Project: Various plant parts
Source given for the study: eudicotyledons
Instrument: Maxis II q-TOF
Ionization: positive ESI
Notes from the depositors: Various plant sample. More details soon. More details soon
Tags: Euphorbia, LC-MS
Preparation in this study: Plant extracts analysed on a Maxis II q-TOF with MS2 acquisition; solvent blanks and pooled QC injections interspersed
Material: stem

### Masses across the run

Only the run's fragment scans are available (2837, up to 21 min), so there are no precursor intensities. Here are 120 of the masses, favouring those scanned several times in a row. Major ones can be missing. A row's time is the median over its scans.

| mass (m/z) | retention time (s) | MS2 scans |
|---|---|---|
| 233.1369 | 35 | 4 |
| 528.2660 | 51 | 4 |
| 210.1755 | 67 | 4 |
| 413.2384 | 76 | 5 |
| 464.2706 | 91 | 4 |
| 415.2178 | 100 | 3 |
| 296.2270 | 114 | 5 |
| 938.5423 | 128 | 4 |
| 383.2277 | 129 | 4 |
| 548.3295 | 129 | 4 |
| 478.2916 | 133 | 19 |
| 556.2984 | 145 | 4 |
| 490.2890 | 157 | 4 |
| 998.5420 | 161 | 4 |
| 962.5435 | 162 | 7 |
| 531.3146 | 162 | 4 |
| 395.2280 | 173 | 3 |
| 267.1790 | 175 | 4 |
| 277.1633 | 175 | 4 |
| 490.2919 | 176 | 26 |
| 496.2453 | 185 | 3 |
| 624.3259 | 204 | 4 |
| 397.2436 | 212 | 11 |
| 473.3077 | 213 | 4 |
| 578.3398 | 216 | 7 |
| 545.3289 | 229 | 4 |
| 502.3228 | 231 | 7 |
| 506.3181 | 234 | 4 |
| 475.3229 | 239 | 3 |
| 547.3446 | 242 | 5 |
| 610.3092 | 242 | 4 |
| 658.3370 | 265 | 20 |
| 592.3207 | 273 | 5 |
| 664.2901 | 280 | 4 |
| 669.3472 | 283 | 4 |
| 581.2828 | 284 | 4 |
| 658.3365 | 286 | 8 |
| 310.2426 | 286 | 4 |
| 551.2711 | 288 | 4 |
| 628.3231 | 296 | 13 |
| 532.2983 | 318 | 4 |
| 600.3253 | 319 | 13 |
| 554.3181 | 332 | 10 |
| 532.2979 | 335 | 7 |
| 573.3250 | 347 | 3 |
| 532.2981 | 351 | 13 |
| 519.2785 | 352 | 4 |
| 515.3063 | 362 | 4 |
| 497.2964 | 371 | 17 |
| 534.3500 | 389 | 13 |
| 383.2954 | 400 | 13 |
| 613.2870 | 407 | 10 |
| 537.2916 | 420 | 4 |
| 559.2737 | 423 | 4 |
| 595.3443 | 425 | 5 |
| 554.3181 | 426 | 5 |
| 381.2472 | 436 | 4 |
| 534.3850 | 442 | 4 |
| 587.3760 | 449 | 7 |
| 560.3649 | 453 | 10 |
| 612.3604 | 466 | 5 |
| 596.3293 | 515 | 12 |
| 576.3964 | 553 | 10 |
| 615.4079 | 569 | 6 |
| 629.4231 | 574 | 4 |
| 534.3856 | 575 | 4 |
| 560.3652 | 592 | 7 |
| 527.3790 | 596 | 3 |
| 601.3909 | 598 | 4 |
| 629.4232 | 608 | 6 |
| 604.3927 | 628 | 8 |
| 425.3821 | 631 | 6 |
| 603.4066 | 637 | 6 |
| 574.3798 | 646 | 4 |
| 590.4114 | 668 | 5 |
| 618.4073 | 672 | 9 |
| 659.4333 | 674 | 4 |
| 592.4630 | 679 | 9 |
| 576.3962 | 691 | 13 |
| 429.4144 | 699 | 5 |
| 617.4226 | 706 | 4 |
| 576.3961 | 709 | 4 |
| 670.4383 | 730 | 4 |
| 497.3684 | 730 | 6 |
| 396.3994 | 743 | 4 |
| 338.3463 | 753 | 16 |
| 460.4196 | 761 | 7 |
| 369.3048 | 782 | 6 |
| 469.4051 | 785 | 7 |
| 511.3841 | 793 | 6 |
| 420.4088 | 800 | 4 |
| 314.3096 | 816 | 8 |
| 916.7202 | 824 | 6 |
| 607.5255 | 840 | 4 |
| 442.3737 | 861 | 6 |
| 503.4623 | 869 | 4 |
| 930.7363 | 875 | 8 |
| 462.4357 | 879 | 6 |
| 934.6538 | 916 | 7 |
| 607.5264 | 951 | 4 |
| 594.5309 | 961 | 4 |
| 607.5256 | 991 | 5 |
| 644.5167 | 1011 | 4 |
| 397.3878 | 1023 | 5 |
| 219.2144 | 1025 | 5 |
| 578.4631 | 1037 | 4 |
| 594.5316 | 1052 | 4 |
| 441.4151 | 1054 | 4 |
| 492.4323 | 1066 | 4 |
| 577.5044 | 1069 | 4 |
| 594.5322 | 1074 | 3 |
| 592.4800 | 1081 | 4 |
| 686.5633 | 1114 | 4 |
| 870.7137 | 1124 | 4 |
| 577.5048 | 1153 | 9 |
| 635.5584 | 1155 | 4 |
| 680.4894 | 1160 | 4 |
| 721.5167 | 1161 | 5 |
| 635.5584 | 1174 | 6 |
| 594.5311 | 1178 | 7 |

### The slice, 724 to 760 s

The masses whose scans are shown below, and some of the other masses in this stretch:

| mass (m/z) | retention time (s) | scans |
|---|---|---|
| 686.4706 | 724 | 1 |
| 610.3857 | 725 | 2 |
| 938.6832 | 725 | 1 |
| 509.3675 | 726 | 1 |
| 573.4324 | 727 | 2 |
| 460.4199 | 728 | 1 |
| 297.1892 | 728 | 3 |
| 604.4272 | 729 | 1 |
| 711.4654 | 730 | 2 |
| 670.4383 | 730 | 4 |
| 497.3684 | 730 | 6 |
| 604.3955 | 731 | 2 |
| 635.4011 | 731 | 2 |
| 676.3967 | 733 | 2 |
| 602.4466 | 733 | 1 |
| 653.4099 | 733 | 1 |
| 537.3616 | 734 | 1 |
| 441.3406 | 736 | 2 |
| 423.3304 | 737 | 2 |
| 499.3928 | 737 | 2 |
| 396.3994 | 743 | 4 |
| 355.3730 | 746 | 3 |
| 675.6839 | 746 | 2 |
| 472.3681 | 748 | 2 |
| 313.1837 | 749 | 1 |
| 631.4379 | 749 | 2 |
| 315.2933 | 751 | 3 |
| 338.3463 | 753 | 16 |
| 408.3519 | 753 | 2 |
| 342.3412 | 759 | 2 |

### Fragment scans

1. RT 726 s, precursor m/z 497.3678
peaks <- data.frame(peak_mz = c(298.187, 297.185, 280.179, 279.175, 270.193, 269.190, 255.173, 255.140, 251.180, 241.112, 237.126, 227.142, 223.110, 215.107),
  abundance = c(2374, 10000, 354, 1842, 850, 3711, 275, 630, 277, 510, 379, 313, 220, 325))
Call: Tentative composition C32H49O4+. A better scan would help confirm this.
Assigned peaks:
  297.185 C20H25O2+
  279.175 C20H23O+
  269.190 C19H25O+
  255.140 C17H19O2+

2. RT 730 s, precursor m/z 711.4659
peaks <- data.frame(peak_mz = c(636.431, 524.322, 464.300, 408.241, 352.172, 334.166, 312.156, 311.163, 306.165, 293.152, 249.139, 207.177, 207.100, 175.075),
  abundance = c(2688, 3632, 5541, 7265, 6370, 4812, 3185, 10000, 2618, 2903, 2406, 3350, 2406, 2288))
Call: Neutral losses: C2H5NO2 to 636.431. No formula scored well. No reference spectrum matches.

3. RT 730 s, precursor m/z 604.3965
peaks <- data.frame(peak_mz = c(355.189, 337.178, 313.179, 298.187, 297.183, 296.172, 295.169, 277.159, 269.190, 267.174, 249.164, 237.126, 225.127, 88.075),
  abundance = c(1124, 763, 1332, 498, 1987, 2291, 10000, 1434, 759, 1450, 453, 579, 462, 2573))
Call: By mass alone: 88.075 C4H10NO+. Ranked ion formulas (unconfirmed): C31H59NO8P+, score 0.18. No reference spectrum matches.

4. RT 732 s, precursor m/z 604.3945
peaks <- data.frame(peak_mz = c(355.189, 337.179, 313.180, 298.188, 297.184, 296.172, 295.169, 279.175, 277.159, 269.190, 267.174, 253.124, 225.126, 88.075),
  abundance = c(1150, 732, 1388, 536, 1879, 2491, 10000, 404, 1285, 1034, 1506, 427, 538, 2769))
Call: By mass alone: 88.075 C4H10NO+. Ranked ion formulas (unconfirmed): C31H59NO8P+, score 0.14. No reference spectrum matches.

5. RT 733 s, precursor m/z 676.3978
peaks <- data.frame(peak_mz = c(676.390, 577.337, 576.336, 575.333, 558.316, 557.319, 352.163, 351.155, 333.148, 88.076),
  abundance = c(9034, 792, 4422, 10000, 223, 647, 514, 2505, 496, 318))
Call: Ranked ion formulas (unconfirmed): C44H54NO5+, score 0.10. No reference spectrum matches.

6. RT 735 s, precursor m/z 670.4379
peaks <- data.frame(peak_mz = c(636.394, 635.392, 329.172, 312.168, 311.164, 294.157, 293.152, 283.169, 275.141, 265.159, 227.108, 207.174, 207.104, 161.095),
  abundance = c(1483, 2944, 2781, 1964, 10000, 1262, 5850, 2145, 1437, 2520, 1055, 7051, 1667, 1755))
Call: Ranked ion formulas (unconfirmed): C32H64NO13+, score 0.09. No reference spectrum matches.

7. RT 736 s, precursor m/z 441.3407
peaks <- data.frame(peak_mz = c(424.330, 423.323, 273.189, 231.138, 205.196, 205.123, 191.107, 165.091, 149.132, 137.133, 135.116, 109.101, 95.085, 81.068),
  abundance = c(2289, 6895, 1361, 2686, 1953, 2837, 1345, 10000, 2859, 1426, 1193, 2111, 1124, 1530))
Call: C29H45O3+; most likely C29H44O3 as [M+H]+. No structure assigned.
Assigned peaks:
  423.323 C29H43O2+ loss of H2O
  231.138 C15H19O2+
  205.196 C15H25+
  205.123 C13H17O2+
  191.107 C12H15O2+
  165.091 C10H13O2+
  149.132 C11H17+
  137.133 C10H17+
  135.116 C10H15+
  109.101 C8H13+
  95.085 C7H11+
  81.068 C6H9+
Candidates for C29H44O3 [M+H]+, with the chance of each:
  Vatiquinone, CC(C)=CCCC(C)=CCCC(C)=CCCC(C)(O)CCC1=C(C)C(=O)C(C)=C(C)C1=O, p=24%
  13'-hydroxy-alpha-tocotrienol, CC(=CCCC(C)=CCCC(C)=CCCC1(C)CCc2c(C)c(O)c(C)c(C)c2O1)CO, p=6%
  none of these, p=70%

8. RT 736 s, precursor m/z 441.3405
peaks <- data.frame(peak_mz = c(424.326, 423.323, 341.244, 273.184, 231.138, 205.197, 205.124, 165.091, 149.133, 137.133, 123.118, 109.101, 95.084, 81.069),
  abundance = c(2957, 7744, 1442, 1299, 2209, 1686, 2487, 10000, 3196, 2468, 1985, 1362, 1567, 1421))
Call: C29H45O3+; most likely C29H44O3 as [M+H]+. No structure assigned. Class: Prenol lipids.
Assigned peaks:
  423.323 C29H43O2+ loss of H2O
  341.244 C23H33O2+
  273.184 C18H25O2+
  231.138 C15H19O2+
  205.124 C13H17O2+
  165.091 C10H13O2+
  149.133 C11H17+
  137.133 C10H17+
  123.118 C9H15+
  109.101 C8H13+
  95.084 C7H11+
  81.069 C6H9+
Candidates for C29H44O3 [M+H]+, with the chance of each:
  Vatiquinone, CC(C)=CCCC(C)=CCCC(C)=CCCC(C)(O)CCC1=C(C)C(=O)C(C)=C(C)C1=O, p=25%
  13'-hydroxy-alpha-tocotrienol, CC(=CCCC(C)=CCCC(C)=CCCC1(C)CCc2c(C)c(O)c(C)c(C)c2O1)CO, p=6%
  none of these, p=69%

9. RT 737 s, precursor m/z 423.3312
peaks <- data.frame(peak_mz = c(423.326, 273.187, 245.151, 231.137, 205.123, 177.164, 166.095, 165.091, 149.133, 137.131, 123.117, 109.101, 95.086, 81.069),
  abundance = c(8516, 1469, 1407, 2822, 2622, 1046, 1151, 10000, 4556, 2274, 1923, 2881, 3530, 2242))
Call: Comes out with scan 7, and together they fit one molecule, C29H44O3, as [M+H]+ there and [M+H-H2O]+ here. That would make the ion C29H43O2+.
Assigned peaks:
  423.326 C29H43O2+ precursor
  273.187 C18H25O2+
  245.151 C16H21O2+
  231.137 C15H19O2+
  205.123 C13H17O2+
  177.164 C13H21+
  165.091 C10H13O2+
  149.133 C11H17+
  137.131 C10H17+
  123.117 C9H15+
  109.101 C8H13+
  95.086 C7H11+
  81.069 C6H9+

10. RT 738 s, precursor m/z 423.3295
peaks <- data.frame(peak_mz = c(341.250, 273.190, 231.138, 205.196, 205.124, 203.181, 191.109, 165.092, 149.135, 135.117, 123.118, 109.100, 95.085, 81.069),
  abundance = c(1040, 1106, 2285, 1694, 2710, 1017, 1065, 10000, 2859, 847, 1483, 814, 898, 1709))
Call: Comes out with scan 7, and the two masses fit one molecule, C29H44O3, as [M+H]+ there and [M+H-H2O]+ here. The ion is then C29H43O2+.
Assigned peaks:
  341.250 C23H33O2+ loss of C6H10
  231.138 C15H19O2+
  205.196 C15H25+
  205.124 C13H17O2+
  203.181 C15H23+
  165.092 C10H13O2+
  135.117 C10H15+
  123.118 C9H15+
  109.100 C8H13+
  95.085 C7H11+
  81.069 C6H9+
Candidates, with the chance of each:
  Vatiquinone, CC(C)=CCCC(C)=CCCC(C)=CCCC(C)(O)CCC1=C(C)C(=O)C(C)=C(C)C1=O as [M+H-H2O]+, p=18%
  CC(C)=CCCC(C)=CC=CC(C)=CCCC1(C)CCc2c(C)c(O)c(C)c(C)c2O1 as [M+H]+, p=12%
  none of these, p=70%

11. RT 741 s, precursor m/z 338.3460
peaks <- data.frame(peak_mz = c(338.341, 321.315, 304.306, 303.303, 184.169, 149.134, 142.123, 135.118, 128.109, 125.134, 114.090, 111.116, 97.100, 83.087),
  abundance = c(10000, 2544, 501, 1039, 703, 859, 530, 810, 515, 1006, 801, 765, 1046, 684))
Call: C22H44NO+; most likely C22H43NO as [M+H]+. No structure assigned. Class: Fatty Acyls.
Assigned peaks:
  338.341 C22H44NO+ precursor
  321.315 C22H41O+ loss of NH3
  303.303 C22H39+ loss of H2O + NH3
  184.169 C11H22NO+
  142.123 C8H16NO+
  135.118 C10H15+
  125.134 C9H17+
  114.090 C6H12NO+
  111.116 C8H15+
  97.100 C7H13+
  83.087 C6H11+

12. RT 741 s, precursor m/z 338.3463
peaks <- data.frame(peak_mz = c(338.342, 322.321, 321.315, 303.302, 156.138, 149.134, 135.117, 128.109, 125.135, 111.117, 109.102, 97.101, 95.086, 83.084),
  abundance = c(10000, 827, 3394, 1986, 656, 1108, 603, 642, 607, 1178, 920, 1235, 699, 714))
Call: C22H44NO+; most likely C22H43NO as [M+H]+. No structure assigned. Class: Fatty Acyls.
Assigned peaks:
  338.342 C22H44NO+ precursor
  321.315 C22H41O+ loss of NH3
  303.302 C22H39+ loss of H2O + NH3
  156.138 C9H18NO+
  149.134 C11H17+
  135.117 C10H15+
  111.117 C8H15+
  109.102 C8H13+
  97.101 C7H13+
  95.086 C7H11+
  83.084 C6H11+

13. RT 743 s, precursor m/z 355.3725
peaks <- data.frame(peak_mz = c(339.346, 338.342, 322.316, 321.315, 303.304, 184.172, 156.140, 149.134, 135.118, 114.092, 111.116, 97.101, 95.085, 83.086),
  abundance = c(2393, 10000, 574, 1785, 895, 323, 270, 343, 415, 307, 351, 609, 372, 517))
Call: Tentative composition C22H47N2O+. Another ion of the same compound would help confirm this.
Assigned peaks:
  338.342 C22H44NO+ loss of NH3
  135.118 C10H15+
  97.101 C7H13+
  83.086 C6H11+

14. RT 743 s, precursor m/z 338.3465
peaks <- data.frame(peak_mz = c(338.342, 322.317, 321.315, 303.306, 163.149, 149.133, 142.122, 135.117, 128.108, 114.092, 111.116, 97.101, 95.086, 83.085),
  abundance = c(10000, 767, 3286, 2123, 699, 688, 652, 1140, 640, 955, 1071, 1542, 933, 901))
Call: [M+H]+ of FA 22:1 amide, C22H43NO.
Assigned peaks:
  338.342 C22H44NO+ precursor
  321.315 C22H41O+ loss of NH3
  303.306 C22H39+ loss of H2O + NH3
  163.149 C12H19+
  149.133 C11H17+
  142.122 C8H16NO+
  135.117 C10H15+
  128.108 C7H14NO+
  114.092 C6H12NO+
  111.116 C8H15+
  97.101 C7H13+
  95.086 C7H11+
  83.085 C6H11+

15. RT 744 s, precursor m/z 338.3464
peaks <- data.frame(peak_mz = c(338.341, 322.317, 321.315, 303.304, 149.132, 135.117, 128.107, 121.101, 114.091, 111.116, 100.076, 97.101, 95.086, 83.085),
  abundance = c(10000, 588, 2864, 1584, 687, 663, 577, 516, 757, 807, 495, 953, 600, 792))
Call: C22H44NO+; most likely C22H43NO as [M+H]+. No structure assigned.
Assigned peaks:
  338.341 C22H44NO+ precursor
  321.315 C22H41O+ loss of NH3
  303.304 C22H39+ loss of H2O + NH3
  149.132 C11H17+
  135.117 C10H15+
  128.107 C7H14NO+
  121.101 C9H13+
  114.091 C6H12NO+
  111.116 C8H15+
  100.076 C5H10NO+
  97.101 C7H13+
  95.086 C7H11+
  83.085 C6H11+

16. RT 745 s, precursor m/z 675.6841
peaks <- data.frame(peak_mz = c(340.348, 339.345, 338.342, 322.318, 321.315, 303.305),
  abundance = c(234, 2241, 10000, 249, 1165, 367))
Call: Ion formula C44H87N2O2+; adduct and structure open. Class: Fatty Acyls.
Assigned peaks:
  338.342 C22H44NO+
  321.315 C22H41O+

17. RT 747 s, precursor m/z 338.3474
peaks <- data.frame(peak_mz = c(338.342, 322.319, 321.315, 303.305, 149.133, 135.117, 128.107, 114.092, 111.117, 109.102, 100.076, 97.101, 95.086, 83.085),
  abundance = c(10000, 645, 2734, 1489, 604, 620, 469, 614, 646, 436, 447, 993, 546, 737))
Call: By mass alone: 111.117 C8H15+, 109.102 C8H13+, 97.101 C7H13+, 83.085 C6H11+. No formula scored well. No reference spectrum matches.

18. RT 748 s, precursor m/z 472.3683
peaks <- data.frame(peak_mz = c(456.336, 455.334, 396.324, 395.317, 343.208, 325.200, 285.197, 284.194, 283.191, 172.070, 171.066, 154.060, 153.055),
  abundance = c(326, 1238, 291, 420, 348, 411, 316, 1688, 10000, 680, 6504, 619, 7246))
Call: Tentative composition C26H50NO6+. A better scan would help confirm this.
Assigned peaks:
  455.334 C26H47O6+ loss of NH3
  395.317 C24H43O4+ loss of C2H7NO2
  283.191 C16H27O4+
  171.066 C8H11O4+
  153.055 C8H9O3+

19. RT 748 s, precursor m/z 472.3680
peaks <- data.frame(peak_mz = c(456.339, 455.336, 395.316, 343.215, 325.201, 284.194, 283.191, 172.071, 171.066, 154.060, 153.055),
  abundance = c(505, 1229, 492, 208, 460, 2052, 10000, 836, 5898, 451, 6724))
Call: C26H50NO6+; most likely C26H46O6 as [M+NH4]+. No structure assigned.
Assigned peaks:
  455.336 C26H47O6+ loss of NH3
  395.316 C24H43O4+ loss of C2H7NO2
  283.191 C16H27O4+
  171.066 C8H11O4+
  153.055 C8H9O3+

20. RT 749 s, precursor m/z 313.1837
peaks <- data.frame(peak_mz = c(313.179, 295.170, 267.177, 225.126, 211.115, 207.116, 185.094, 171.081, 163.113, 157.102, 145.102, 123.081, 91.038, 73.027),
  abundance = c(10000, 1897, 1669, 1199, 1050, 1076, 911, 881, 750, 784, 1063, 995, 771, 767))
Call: Tentative composition C20H25O3+. A better scan would help confirm this.
Assigned peaks:
  313.179 C20H25O3+ precursor
  225.126 C16H17O+ loss of C4H8O2
  207.116 C16H15+
  185.094 C13H13O+
  171.081 C12H11O+
  163.113 C11H15O+
  157.102 C12H13+
  145.102 C11H13+
  123.081 C8H11O+
  91.038 C3H7O3+
  73.027 C3H5O2+

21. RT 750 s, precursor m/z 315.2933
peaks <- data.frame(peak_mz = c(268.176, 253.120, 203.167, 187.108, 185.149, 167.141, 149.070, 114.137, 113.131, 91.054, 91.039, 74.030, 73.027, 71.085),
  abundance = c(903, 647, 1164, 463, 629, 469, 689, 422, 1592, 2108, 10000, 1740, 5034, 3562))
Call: By mass alone: 113.131 C8H17+, 73.027 C3H5O2+, 71.085 C5H11+. No formula scored well. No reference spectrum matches.

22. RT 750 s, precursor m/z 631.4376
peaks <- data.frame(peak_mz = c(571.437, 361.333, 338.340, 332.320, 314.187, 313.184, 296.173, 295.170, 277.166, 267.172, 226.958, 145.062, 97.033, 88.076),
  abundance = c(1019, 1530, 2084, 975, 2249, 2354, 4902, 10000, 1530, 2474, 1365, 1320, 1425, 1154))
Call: By mass alone: 88.076 C4H10NO+. No formula scored well. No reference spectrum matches.

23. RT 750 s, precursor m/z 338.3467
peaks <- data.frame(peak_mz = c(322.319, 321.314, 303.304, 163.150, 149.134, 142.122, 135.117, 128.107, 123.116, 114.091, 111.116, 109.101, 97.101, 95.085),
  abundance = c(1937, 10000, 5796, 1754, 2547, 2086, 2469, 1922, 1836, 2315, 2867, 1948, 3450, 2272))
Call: By mass alone: 135.117 C10H15+, 111.116 C8H15+, 97.101 C7H13+. No formula scored well. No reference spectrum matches.

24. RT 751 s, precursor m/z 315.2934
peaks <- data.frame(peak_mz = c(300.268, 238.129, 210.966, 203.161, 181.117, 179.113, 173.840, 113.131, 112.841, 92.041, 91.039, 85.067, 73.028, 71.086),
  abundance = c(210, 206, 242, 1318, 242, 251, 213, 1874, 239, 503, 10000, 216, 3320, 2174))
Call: By mass alone: 113.131 C8H17+, 73.028 C3H5O2+, 71.086 C5H11+. No formula scored well. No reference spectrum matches.

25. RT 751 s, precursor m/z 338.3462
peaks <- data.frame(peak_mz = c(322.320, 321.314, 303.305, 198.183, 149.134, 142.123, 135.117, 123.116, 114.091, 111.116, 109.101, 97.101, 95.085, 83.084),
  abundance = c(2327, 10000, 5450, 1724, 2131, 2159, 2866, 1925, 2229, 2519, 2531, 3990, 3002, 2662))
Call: C22H44NO+; most likely C22H43NO as [M+H]+. No structure assigned.
Assigned peaks:
  321.314 C22H41O+ loss of NH3
  303.305 C22H39+ loss of H2O + NH3
  198.183 C12H24NO+
  149.134 C11H17+
  142.123 C8H16NO+
  135.117 C10H15+
  123.116 C9H15+
  114.091 C6H12NO+
  111.116 C8H15+
  109.101 C8H13+
  97.101 C7H13+
  95.085 C7H11+
  83.084 C6H11+

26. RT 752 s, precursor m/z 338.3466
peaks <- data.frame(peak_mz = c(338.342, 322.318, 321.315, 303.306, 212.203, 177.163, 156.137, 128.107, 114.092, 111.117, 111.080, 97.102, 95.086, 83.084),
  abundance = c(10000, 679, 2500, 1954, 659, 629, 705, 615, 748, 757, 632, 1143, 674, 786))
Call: C22H44NO+; most likely C22H43NO as [M+H]+. No structure assigned.
Assigned peaks:
  338.342 C22H44NO+ precursor
  321.315 C22H41O+ loss of NH3
  303.306 C22H39+ loss of H2O + NH3
  212.203 C13H26NO+
  177.163 C13H21+
  156.137 C9H18NO+
  128.107 C7H14NO+
  114.092 C6H12NO+
  111.117 C8H15+
  111.080 C7H11O+
  97.102 C7H13+
  95.086 C7H11+
  83.084 C6H11+

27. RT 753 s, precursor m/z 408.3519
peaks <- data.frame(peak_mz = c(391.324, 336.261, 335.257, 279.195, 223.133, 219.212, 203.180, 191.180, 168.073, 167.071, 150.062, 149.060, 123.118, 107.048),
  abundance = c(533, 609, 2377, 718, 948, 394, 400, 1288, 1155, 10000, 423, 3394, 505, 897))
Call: Likely Octyl-3,5-di-tert-butyl-4-hydroxyhydrocinnamate, CCCCCCCCOC(=O)CCc1cc(C(C)(C)C)c(O)c(C(C)(C)C)c1 or a close isomer (C25H42O3, [M+NH4]+).
Assigned peaks:
  391.324 C25H43O3+ loss of NH3
  335.257 C21H35O3+ loss of C4H11N
  279.195 C17H27O3+
  223.133 C13H19O3+
  203.180 C15H23+
  191.180 C14H23+
  167.071 C9H11O3+
  149.060 C9H9O2+
  123.118 C9H15+
  107.048 C7H7O+
Candidates for C25H42O3 [M+NH4]+, with the chance of each:
  Octyl-3,5-di-tert-butyl-4-hydroxyhydrocinnamate, CCCCCCCCOC(=O)CCc1cc(C(C)(C)C)c(O)c(C(C)(C)C)c1, p=13%
  none of these, p=87%

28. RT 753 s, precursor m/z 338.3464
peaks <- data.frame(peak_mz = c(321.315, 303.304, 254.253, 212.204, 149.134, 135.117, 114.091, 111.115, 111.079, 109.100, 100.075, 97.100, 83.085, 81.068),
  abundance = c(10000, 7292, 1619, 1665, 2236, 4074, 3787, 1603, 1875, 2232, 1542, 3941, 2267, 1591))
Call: [M+H]+ of FA 22:1 amide, C22H43NO.
Assigned peaks:
  321.315 C22H41O+ loss of NH3
  303.304 C22H39+ loss of H2O + NH3
  135.117 C10H15+
  114.091 C6H12NO+
  111.115 C8H15+
  111.079 C7H11O+
  109.100 C8H13+
  100.075 C5H10NO+
  97.100 C7H13+
  83.085 C6H11+
  81.068 C6H9+

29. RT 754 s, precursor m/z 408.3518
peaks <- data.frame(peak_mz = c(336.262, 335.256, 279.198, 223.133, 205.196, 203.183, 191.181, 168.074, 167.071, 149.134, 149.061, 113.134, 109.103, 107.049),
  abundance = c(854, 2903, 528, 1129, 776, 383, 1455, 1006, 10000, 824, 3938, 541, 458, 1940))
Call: Likely Octyl-3,5-di-tert-butyl-4-hydroxyhydrocinnamate, CCCCCCCCOC(=O)CCc1cc(C(C)(C)C)c(O)c(C(C)(C)C)c1 or a close isomer (C25H42O3, [M+NH4]+). Class: Fatty Acyls.
Assigned peaks:
  335.256 C21H35O3+ loss of C4H11N
  279.198 C17H27O3+
  223.133 C13H19O3+
  205.196 C15H25+
  191.181 C14H23+
  167.071 C9H11O3+
  149.134 C11H17+
  149.061 C9H9O2+
  113.134 C8H17+
  107.049 C7H7O+
Candidates for C25H42O3 [M+NH4]+, with the chance of each:
  Octyl-3,5-di-tert-butyl-4-hydroxyhydrocinnamate, CCCCCCCCOC(=O)CCc1cc(C(C)(C)C)c(O)c(C(C)(C)C)c1, p=13%
  none of these, p=87%

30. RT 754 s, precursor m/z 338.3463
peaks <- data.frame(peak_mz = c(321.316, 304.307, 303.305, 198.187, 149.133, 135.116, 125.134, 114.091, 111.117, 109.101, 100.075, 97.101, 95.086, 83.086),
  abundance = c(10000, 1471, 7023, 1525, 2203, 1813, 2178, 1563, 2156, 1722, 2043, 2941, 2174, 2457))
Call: C22H44NO+; most likely C22H43NO as [M+H]+. No structure assigned. Class: Fatty Acyls.
Assigned peaks:
  321.316 C22H41O+ loss of NH3
  303.305 C22H39+ loss of H2O + NH3
  198.187 C12H24NO+
  149.133 C11H17+
  135.116 C10H15+
  125.134 C9H17+
  114.091 C6H12NO+
  111.117 C8H15+
  109.101 C8H13+
  100.075 C5H10NO+
  97.101 C7H13+
  95.086 C7H11+
  83.086 C6H11+

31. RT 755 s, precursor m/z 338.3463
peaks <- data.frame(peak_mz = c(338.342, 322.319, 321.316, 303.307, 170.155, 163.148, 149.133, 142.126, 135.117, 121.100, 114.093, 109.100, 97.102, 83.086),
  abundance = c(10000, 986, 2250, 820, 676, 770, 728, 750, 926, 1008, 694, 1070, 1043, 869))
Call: Neutral losses: H2O + NH3 to 303.307. By mass alone: 135.117 C10H15+, 97.102 C7H13+, 83.086 C6H11+. No formula scored well. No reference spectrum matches.

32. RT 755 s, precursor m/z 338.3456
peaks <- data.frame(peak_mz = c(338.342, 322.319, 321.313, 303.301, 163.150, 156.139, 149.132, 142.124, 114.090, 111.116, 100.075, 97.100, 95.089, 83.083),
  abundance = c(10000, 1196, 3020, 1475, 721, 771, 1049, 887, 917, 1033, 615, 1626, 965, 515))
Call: Tentative composition C22H44NO+.
Assigned peaks:
  338.342 C22H44NO+ precursor
  321.313 C22H41O+ loss of NH3
  303.301 C22H39+ loss of H2O + NH3
  163.150 C12H19+
  156.139 C9H18NO+
  149.132 C11H17+
  142.124 C8H16NO+
  114.090 C6H12NO+
  111.116 C8H15+
  100.075 C5H10NO+
  97.100 C7H13+

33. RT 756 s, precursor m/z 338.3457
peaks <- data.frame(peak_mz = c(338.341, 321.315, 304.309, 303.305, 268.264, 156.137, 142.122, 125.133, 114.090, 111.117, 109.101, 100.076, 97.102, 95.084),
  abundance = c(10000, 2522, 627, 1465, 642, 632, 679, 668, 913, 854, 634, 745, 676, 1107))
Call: Tentative composition C22H44NO+. A better scan would help confirm this.
Assigned peaks:
  338.341 C22H44NO+ precursor
  321.315 C22H41O+ loss of NH3
  303.305 C22H39+ loss of H2O + NH3
  268.264 C17H34NO+ loss of C5H10
  156.137 C9H18NO+
  142.122 C8H16NO+
  125.133 C9H17+
  114.090 C6H12NO+
  111.117 C8H15+
  109.101 C8H13+
  100.076 C5H10NO+
  97.102 C7H13+
  95.084 C7H11+

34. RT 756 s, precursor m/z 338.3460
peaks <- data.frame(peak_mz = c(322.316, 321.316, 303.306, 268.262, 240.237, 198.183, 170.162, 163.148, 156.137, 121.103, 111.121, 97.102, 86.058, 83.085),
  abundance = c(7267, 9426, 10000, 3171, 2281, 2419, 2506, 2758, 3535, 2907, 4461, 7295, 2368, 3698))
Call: Neutral losses: H2O + NH3 to 303.306. By mass alone: 97.102 C7H13+, 86.058 C4H8NO+, 83.085 C6H11+. No formula scored well. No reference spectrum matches.

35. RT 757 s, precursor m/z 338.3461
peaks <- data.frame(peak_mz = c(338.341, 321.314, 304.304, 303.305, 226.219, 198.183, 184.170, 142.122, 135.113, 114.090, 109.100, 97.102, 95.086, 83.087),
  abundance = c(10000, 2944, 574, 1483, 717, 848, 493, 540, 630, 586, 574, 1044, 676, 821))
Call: C22H44NO+; most likely C22H43NO as [M+H]+. No structure assigned.
Assigned peaks:
  338.341 C22H44NO+ precursor
  321.314 C22H41O+ loss of NH3
  303.305 C22H39+ loss of H2O + NH3
  198.183 C12H24NO+
  184.170 C11H22NO+
  142.122 C8H16NO+
  114.090 C6H12NO+
  109.100 C8H13+
  97.102 C7H13+
  95.086 C7H11+
  83.087 C6H11+

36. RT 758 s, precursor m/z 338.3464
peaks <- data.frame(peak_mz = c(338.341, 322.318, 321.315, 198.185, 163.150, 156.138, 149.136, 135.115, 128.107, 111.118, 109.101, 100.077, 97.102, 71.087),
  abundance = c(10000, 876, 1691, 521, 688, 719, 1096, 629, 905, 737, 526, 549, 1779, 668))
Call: By mass alone: 111.118 C8H15+, 97.102 C7H13+, 71.087 C5H11+. No formula scored well. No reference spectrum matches.

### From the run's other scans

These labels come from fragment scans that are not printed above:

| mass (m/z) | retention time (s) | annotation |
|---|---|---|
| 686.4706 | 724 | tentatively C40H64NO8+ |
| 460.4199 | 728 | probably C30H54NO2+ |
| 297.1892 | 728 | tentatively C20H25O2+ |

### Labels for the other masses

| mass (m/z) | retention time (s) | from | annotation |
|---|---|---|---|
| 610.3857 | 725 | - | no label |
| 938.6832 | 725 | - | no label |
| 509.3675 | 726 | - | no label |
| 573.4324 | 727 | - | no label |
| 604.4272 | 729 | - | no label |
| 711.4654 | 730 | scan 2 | no label |
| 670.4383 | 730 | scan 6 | no label |
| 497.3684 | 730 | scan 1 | tentatively C32H49O4+ |
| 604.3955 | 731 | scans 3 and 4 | no label |
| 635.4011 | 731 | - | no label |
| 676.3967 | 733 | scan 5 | no label |
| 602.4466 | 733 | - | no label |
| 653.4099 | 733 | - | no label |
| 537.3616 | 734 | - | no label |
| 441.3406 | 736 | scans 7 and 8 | probably C29H44O3 [M+H]+ |
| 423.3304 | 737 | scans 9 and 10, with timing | probably [M+H-H2O]+ of the molecule that gives 441.3406 (C29H44O3) |
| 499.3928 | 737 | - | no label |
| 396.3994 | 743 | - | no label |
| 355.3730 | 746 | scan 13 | tentatively C22H47N2O+ |
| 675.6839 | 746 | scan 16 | C44H87N2O2+ |
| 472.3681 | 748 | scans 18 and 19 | probably C26H46O6 [M+NH4]+ |
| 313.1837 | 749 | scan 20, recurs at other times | tentatively C20H25O3+ (perhaps background, or a peak's tail) |
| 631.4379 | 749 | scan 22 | no label |
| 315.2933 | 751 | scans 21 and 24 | no label |
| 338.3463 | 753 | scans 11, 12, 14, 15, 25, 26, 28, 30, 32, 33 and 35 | FA 22:1 amide, C22H43NO [M+H]+, usually a lab contaminant |
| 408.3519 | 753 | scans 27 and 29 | likely Octyl-3,5-di-tert-butyl-4-hydroxyhydrocinnamate or an isomer, C25H42O3 [M+NH4]+, usually a lab contaminant |
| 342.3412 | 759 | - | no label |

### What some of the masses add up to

- At 736 s, 2 masses probably come from one molecule, C29H44O3: 441.3406 [M+H]+ and 423.3304 [M+H-H2O]+.